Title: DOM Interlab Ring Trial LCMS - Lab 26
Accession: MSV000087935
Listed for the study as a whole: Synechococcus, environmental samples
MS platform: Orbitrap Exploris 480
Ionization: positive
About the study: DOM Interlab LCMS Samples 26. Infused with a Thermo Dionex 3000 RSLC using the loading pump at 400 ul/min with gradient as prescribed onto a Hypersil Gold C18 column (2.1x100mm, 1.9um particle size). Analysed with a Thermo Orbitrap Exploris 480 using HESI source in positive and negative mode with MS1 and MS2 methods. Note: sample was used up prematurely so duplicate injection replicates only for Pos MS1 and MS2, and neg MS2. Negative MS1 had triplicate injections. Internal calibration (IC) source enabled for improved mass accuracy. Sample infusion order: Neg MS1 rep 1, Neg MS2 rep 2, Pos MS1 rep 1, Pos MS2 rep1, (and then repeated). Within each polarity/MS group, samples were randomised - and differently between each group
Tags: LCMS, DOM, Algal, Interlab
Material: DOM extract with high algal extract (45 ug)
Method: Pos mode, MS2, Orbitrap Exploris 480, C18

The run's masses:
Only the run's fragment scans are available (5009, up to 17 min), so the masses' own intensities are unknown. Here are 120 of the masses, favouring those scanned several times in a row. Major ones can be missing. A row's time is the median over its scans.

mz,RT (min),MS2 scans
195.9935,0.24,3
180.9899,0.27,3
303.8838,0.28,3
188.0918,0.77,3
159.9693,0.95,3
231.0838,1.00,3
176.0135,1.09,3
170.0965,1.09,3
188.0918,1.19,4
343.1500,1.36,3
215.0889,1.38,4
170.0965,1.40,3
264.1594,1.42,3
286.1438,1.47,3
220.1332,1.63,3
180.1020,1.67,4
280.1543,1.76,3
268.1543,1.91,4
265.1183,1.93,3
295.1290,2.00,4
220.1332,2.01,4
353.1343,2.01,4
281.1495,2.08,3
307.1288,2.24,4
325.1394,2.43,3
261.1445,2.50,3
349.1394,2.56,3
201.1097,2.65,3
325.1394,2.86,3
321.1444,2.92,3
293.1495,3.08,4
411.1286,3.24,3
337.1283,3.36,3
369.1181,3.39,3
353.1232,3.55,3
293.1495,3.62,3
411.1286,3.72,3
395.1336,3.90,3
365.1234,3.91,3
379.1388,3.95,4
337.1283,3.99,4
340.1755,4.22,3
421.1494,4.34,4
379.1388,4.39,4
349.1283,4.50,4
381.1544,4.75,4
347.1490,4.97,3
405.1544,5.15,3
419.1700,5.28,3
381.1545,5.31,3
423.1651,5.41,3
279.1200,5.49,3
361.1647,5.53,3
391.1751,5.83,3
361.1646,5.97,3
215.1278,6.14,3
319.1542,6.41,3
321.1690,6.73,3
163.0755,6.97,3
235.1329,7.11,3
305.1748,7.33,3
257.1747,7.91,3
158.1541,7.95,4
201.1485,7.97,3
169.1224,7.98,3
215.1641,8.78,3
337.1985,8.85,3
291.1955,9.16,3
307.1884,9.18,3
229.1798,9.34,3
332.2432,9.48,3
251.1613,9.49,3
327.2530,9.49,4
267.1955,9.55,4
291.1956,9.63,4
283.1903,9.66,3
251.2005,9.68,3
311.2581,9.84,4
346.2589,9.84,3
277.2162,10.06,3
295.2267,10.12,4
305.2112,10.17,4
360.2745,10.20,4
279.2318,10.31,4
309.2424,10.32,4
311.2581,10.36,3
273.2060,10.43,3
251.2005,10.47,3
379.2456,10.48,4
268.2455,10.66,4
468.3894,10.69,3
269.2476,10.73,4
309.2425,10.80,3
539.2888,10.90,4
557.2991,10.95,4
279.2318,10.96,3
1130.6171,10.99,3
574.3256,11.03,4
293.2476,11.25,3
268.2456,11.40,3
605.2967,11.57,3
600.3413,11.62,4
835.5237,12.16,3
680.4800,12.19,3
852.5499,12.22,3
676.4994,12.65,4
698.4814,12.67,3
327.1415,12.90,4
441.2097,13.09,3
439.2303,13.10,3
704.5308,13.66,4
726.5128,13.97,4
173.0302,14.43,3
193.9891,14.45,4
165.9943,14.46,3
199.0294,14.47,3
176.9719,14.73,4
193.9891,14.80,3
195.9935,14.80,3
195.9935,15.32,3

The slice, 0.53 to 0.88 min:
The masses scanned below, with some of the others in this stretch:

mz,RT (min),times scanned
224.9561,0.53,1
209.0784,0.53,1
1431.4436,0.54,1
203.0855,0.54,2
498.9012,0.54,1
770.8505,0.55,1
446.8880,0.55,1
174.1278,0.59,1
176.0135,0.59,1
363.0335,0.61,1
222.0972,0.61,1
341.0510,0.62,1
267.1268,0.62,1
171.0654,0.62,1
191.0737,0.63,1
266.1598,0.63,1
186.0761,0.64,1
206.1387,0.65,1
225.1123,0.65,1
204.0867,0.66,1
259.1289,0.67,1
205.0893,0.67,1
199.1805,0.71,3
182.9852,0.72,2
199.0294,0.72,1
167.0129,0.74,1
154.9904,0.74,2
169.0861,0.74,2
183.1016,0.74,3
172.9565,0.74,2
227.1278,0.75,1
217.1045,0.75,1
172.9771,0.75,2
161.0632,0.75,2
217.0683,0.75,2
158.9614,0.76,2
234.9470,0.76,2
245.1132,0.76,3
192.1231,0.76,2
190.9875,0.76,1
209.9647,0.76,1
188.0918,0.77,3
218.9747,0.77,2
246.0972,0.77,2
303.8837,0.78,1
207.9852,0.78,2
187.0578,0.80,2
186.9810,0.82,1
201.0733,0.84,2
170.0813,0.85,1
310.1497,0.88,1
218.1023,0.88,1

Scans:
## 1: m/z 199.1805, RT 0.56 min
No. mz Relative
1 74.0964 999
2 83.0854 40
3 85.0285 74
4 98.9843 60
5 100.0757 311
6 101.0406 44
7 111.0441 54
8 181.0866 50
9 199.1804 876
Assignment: Likely formula C11H22N2O ([M+H]+, ion C11H23N2O+). Likely class: Organic carbonic acids and derivatives.
Peak assignments: 74.0964 C4H12N+ | 83.0854 C6H11+ | 100.0757 C5H10NO+ (loss of C6H13N) | 199.1804 precursor
Chance of each structure for C11H22N2O [M+H]+: 3-cyclohexyl-1,1-diethylurea, CCN(CC)C(=O)NC1CCCCC1 (0.24) | 3-(cyclopentylmethyl)-1,1-diethylurea, CCN(CC)C(=O)NCC1CCCC1 (0.06) | other (0.70)

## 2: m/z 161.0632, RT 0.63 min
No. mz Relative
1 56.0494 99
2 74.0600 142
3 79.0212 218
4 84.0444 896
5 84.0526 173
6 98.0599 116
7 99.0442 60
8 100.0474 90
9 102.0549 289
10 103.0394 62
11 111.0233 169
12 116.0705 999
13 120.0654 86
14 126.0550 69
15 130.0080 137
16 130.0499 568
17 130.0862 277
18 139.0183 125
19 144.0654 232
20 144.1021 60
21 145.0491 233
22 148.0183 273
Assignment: Ion formula probably C7H13O2S+. This scan alone may not settle the call. Much of the strong signal is not assigned to this ion.

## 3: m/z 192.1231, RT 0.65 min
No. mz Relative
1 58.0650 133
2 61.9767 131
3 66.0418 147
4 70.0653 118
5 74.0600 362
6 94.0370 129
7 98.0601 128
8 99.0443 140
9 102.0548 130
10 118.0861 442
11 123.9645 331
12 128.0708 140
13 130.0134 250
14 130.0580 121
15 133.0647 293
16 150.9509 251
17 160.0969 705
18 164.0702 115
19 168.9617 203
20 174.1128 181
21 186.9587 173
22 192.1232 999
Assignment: Likely formula C8H17NO4 ([M+H]+, ion C8H18NO4+).
Peak assignments: 58.0650 C3H8N+ | 70.0653 C4H8N+ | 74.0600 C3H8NO+ | 98.0601 C5H8NO+ | 99.0443 C5H7O2+ | 102.0548 C4H8NO2+ (loss of C4H10O2) | 118.0861 C5H12NO2+ (loss of C3H6O2) | 128.0708 C6H10NO2+ | 160.0969 C7H14NO3+ (loss of CH4O) | 174.1128 C8H16NO3+ (loss of H2O) | 192.1232 precursor

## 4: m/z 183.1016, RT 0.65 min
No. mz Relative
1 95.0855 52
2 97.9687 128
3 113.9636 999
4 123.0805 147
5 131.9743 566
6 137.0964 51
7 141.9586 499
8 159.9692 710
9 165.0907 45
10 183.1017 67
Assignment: Composition C10H15O3+; not identified further. This scan alone may not settle the call. Much of the strong signal is not assigned to this ion.

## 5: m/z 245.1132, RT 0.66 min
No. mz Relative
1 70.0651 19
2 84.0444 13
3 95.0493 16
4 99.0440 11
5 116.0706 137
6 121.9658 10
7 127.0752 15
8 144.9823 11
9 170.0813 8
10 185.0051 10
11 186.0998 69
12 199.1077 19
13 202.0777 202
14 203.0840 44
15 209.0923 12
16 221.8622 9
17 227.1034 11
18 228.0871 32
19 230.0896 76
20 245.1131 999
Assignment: Ion formula probably C10H17N2O5+.
Peak assignments: 70.0651 C4H8N+ | 84.0444 C4H6NO+ | 95.0493 C6H7O+ | 99.0440 C5H7O2+ | 116.0706 C5H10NO2+ | 127.0752 C7H11O2+ | 170.0813 C8H12NO3+ (loss of C2H5NO2) | 199.1077 C9H15N2O3+ (loss of CH2O2) | 209.0923 C10H13N2O3+ (loss of 2 H2O) | 227.1034 C10H15N2O4+ (loss of H2O) | 228.0871 C10H14NO5+ (loss of NH3) | 230.0896 C9H14N2O5+• | 245.1131 precursor
Chance of each structure for C10H16N2O5 [M+H]+: Glu-Pro, NC(CCC(=O)O)C(=O)N1CCCC1C(=O)O (0.13) | gamma-Glutamylproline, NC(CCC(=O)N1CCCC1C(=O)O)C(=O)O (0.09) | O=C(O)C1CCCN1N1CC(O)CC1C(=O)O (0.04) | other (0.74)

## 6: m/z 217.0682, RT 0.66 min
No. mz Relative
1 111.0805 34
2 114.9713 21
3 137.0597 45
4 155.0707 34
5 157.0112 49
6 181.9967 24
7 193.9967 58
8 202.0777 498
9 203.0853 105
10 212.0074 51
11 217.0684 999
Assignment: Ion formula probably C7H14NaO6+. This spectrum alone may not be enough to confirm it.

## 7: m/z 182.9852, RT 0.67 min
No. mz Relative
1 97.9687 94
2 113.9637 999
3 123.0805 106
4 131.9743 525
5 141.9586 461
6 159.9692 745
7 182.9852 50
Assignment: Likely inorganic or metal-containing ion.

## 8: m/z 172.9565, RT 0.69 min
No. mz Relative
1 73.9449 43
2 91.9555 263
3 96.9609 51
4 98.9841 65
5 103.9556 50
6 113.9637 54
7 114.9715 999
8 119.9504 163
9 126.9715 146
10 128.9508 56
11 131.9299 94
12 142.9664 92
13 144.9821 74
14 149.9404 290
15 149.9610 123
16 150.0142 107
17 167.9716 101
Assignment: Likely inorganic or metal-containing ion.

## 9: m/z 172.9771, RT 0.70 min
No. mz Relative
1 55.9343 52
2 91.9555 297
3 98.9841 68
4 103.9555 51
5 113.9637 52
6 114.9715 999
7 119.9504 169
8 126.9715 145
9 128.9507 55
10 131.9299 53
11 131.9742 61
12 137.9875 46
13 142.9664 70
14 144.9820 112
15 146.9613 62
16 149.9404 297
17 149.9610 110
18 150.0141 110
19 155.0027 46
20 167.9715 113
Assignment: Likely inorganic or metal-containing ion.

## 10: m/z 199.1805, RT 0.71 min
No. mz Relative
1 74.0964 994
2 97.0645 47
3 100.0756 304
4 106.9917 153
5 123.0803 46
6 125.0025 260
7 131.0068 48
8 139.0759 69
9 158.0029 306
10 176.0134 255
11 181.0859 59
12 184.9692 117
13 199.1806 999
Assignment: [M+H]+ of C11H22N2O; a weak lead is 3-cyclohexyl-1,1-diethylurea, CCN(CC)C(=O)NC1CCCCC1 or something close to it. Likely class: Organic carbonic acids and derivatives.
Peak assignments: 74.0964 C4H12N+ | 97.0645 C6H9O+ | 100.0756 C5H10NO+ (loss of C6H13N) | 199.1806 precursor
Chance of each structure for C11H22N2O [M+H]+: 3-cyclohexyl-1,1-diethylurea, CCN(CC)C(=O)NC1CCCCC1 (0.47) | other (0.53)

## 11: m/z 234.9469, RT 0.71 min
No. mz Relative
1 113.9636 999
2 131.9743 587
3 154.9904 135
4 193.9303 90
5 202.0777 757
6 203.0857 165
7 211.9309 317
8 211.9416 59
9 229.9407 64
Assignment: Likely inorganic or metal-containing ion.

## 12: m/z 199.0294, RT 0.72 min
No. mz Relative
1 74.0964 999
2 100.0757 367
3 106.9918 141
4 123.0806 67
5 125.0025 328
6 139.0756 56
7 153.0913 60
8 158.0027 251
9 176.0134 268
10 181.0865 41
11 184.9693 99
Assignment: Unknown.

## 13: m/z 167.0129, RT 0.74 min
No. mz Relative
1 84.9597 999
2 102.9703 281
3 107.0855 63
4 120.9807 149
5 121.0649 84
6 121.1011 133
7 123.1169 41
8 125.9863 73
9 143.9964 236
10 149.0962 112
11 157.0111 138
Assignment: Likely inorganic or metal-containing ion.

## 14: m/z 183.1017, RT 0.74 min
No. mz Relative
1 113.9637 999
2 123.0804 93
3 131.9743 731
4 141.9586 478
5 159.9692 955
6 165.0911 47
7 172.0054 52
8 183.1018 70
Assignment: Composition C10H15O3+; not identified further. This scan alone may not settle the call. Much of the strong signal is not assigned to this ion.

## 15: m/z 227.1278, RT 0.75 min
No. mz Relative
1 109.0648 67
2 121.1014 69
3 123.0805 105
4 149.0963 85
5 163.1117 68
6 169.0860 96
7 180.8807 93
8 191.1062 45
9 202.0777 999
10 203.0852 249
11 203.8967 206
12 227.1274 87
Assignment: Likely formula C12H18O4 ([M+H]+, ion C12H19O4+). Much of the strong signal is not assigned to this ion.

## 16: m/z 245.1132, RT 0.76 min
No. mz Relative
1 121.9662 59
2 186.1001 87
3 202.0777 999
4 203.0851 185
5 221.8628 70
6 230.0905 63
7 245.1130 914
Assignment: Composition C10H17N2O5+; not identified further. This ion alone may not settle the call. Much of the strong signal is not assigned to this ion.

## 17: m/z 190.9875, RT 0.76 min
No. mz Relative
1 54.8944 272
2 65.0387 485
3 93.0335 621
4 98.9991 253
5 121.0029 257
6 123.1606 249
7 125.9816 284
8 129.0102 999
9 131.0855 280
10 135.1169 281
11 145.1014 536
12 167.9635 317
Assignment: Likely inorganic or metal-containing ion. This scan alone may not settle the call.

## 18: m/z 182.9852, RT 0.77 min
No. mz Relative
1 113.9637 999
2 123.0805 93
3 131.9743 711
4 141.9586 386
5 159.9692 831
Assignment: Likely inorganic or metal-containing ion.

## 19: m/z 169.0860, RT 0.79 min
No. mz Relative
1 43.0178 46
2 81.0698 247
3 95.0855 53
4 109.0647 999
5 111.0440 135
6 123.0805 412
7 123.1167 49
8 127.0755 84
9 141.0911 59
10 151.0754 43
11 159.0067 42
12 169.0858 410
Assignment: Likely formula C9H12O3 ([M+H]+, ion C9H13O3+).
Peak assignments: 43.0178 C2H3O+ | 81.0698 C6H9+ (loss of C3H4O3) | 95.0855 C7H11+ (loss of C2H2O3) | 109.0647 C7H9O+ (loss of C2H4O2) | 111.0440 C6H7O2+ (loss of C3H6O) | 127.0755 C7H11O2+ (loss of C2H2O) | 141.0911 C8H13O2+ (loss of CO) | 151.0754 C9H11O2+ (loss of H2O) | 169.0858 precursor
Chance of each structure for C9H12O3 [M+H]+: 3-methyl-2-(3-oxobutyl)-2H-furan-5-one, CC(=O)CCC1OC(=O)C=C1C (0.14) | 3,5-dimethyl-5-(2-oxopropyl)furan-2-one, CC(=O)CC1(C)C=C(C)C(=O)O1 (0.14) | CC(=O)CCC1=C(C)COC1=O (in silico) (0.05) | other (0.67)

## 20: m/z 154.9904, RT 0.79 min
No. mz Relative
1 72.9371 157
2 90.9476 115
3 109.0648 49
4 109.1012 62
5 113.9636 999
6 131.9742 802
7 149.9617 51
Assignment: Likely inorganic or metal-containing ion.

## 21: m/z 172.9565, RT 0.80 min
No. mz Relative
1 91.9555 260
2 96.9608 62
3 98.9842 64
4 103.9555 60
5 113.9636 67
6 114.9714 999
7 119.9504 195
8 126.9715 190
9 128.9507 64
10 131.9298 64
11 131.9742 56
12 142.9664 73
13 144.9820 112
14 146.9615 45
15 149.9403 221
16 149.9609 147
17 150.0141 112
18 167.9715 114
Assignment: Likely inorganic or metal-containing ion.

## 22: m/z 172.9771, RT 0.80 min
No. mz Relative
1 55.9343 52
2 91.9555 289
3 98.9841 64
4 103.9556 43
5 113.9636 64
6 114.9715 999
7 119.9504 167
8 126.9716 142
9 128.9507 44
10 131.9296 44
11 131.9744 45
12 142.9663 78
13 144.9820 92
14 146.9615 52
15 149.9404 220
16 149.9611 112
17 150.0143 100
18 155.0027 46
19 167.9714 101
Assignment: Likely inorganic or metal-containing ion.

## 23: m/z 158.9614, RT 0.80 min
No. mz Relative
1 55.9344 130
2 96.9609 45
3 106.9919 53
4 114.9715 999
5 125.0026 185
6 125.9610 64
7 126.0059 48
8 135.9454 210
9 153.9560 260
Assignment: Likely salt cluster ion.

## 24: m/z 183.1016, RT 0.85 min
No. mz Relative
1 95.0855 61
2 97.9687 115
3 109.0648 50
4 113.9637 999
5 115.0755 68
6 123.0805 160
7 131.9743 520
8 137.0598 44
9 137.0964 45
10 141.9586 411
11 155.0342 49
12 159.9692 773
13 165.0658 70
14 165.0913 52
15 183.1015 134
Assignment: Likely inorganic or metal-containing ion. This scan alone may not settle the call.

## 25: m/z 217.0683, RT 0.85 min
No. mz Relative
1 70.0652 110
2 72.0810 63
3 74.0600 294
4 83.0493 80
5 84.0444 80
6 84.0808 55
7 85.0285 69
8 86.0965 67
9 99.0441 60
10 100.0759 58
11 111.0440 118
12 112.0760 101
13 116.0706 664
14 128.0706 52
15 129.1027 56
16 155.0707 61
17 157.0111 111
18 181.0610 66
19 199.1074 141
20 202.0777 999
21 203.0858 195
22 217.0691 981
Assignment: Small ions: 112.0760 C6H10NO+, 84.0444 C4H6NO+, 74.0600 C3H8NO+, 70.0652 C4H8N+.

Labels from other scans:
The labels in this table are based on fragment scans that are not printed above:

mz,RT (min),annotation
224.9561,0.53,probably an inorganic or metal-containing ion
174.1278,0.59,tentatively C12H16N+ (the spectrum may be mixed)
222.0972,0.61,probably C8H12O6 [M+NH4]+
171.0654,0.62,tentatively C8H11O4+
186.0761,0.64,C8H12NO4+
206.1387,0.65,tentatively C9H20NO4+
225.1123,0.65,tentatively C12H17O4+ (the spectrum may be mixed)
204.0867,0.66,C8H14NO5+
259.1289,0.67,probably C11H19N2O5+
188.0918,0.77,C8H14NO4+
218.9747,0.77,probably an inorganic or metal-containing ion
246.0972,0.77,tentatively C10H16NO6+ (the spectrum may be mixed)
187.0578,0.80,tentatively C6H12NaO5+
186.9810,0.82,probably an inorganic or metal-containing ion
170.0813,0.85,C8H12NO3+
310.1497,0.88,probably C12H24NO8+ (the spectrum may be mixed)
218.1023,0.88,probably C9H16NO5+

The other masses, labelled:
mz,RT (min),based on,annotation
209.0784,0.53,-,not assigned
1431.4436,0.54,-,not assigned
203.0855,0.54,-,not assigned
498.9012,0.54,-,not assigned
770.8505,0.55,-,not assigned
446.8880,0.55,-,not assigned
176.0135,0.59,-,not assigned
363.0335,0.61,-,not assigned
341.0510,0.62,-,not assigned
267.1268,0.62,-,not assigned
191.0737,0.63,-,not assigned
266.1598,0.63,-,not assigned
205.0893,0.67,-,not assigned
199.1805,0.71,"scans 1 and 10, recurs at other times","tentatively 3-cyclohexyl-1,1-diethylurea or an isomer, C11H22N2O [M+H]+ (perhaps background, or a peak's tail)"
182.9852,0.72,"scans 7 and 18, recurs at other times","probably an inorganic or metal-containing ion (perhaps background, or a peak's tail)"
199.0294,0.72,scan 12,not assigned
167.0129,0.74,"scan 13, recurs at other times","probably an inorganic or metal-containing ion (perhaps background, or a peak's tail)"
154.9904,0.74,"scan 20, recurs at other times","probably an inorganic or metal-containing ion (perhaps background, or a peak's tail)"
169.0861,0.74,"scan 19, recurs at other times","probably C9H12O3 [M+H]+ (perhaps background, or a peak's tail)"
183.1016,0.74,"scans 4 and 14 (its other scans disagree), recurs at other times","probably C10H15O3+ (the spectrum may be mixed) (perhaps background, or a peak's tail)"
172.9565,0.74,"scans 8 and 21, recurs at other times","probably an inorganic or metal-containing ion (perhaps background, or a peak's tail)"
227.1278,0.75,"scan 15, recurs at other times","probably C12H18O4 [M+H]+ (the spectrum may be mixed) (perhaps background, or a peak's tail)"
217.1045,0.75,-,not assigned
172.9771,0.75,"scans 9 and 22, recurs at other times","probably an inorganic or metal-containing ion (perhaps background, or a peak's tail)"
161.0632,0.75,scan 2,tentatively C7H13O2S+ (the spectrum may be mixed)
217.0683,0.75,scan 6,tentatively C7H14NaO6+
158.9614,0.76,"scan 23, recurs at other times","probably a salt cluster ion (perhaps background, or a peak's tail)"
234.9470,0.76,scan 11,probably an inorganic or metal-containing ion
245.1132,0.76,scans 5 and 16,tentatively C10H17N2O5+
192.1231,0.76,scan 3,probably C8H17NO4 [M+H]+
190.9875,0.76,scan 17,probably an inorganic or metal-containing ion
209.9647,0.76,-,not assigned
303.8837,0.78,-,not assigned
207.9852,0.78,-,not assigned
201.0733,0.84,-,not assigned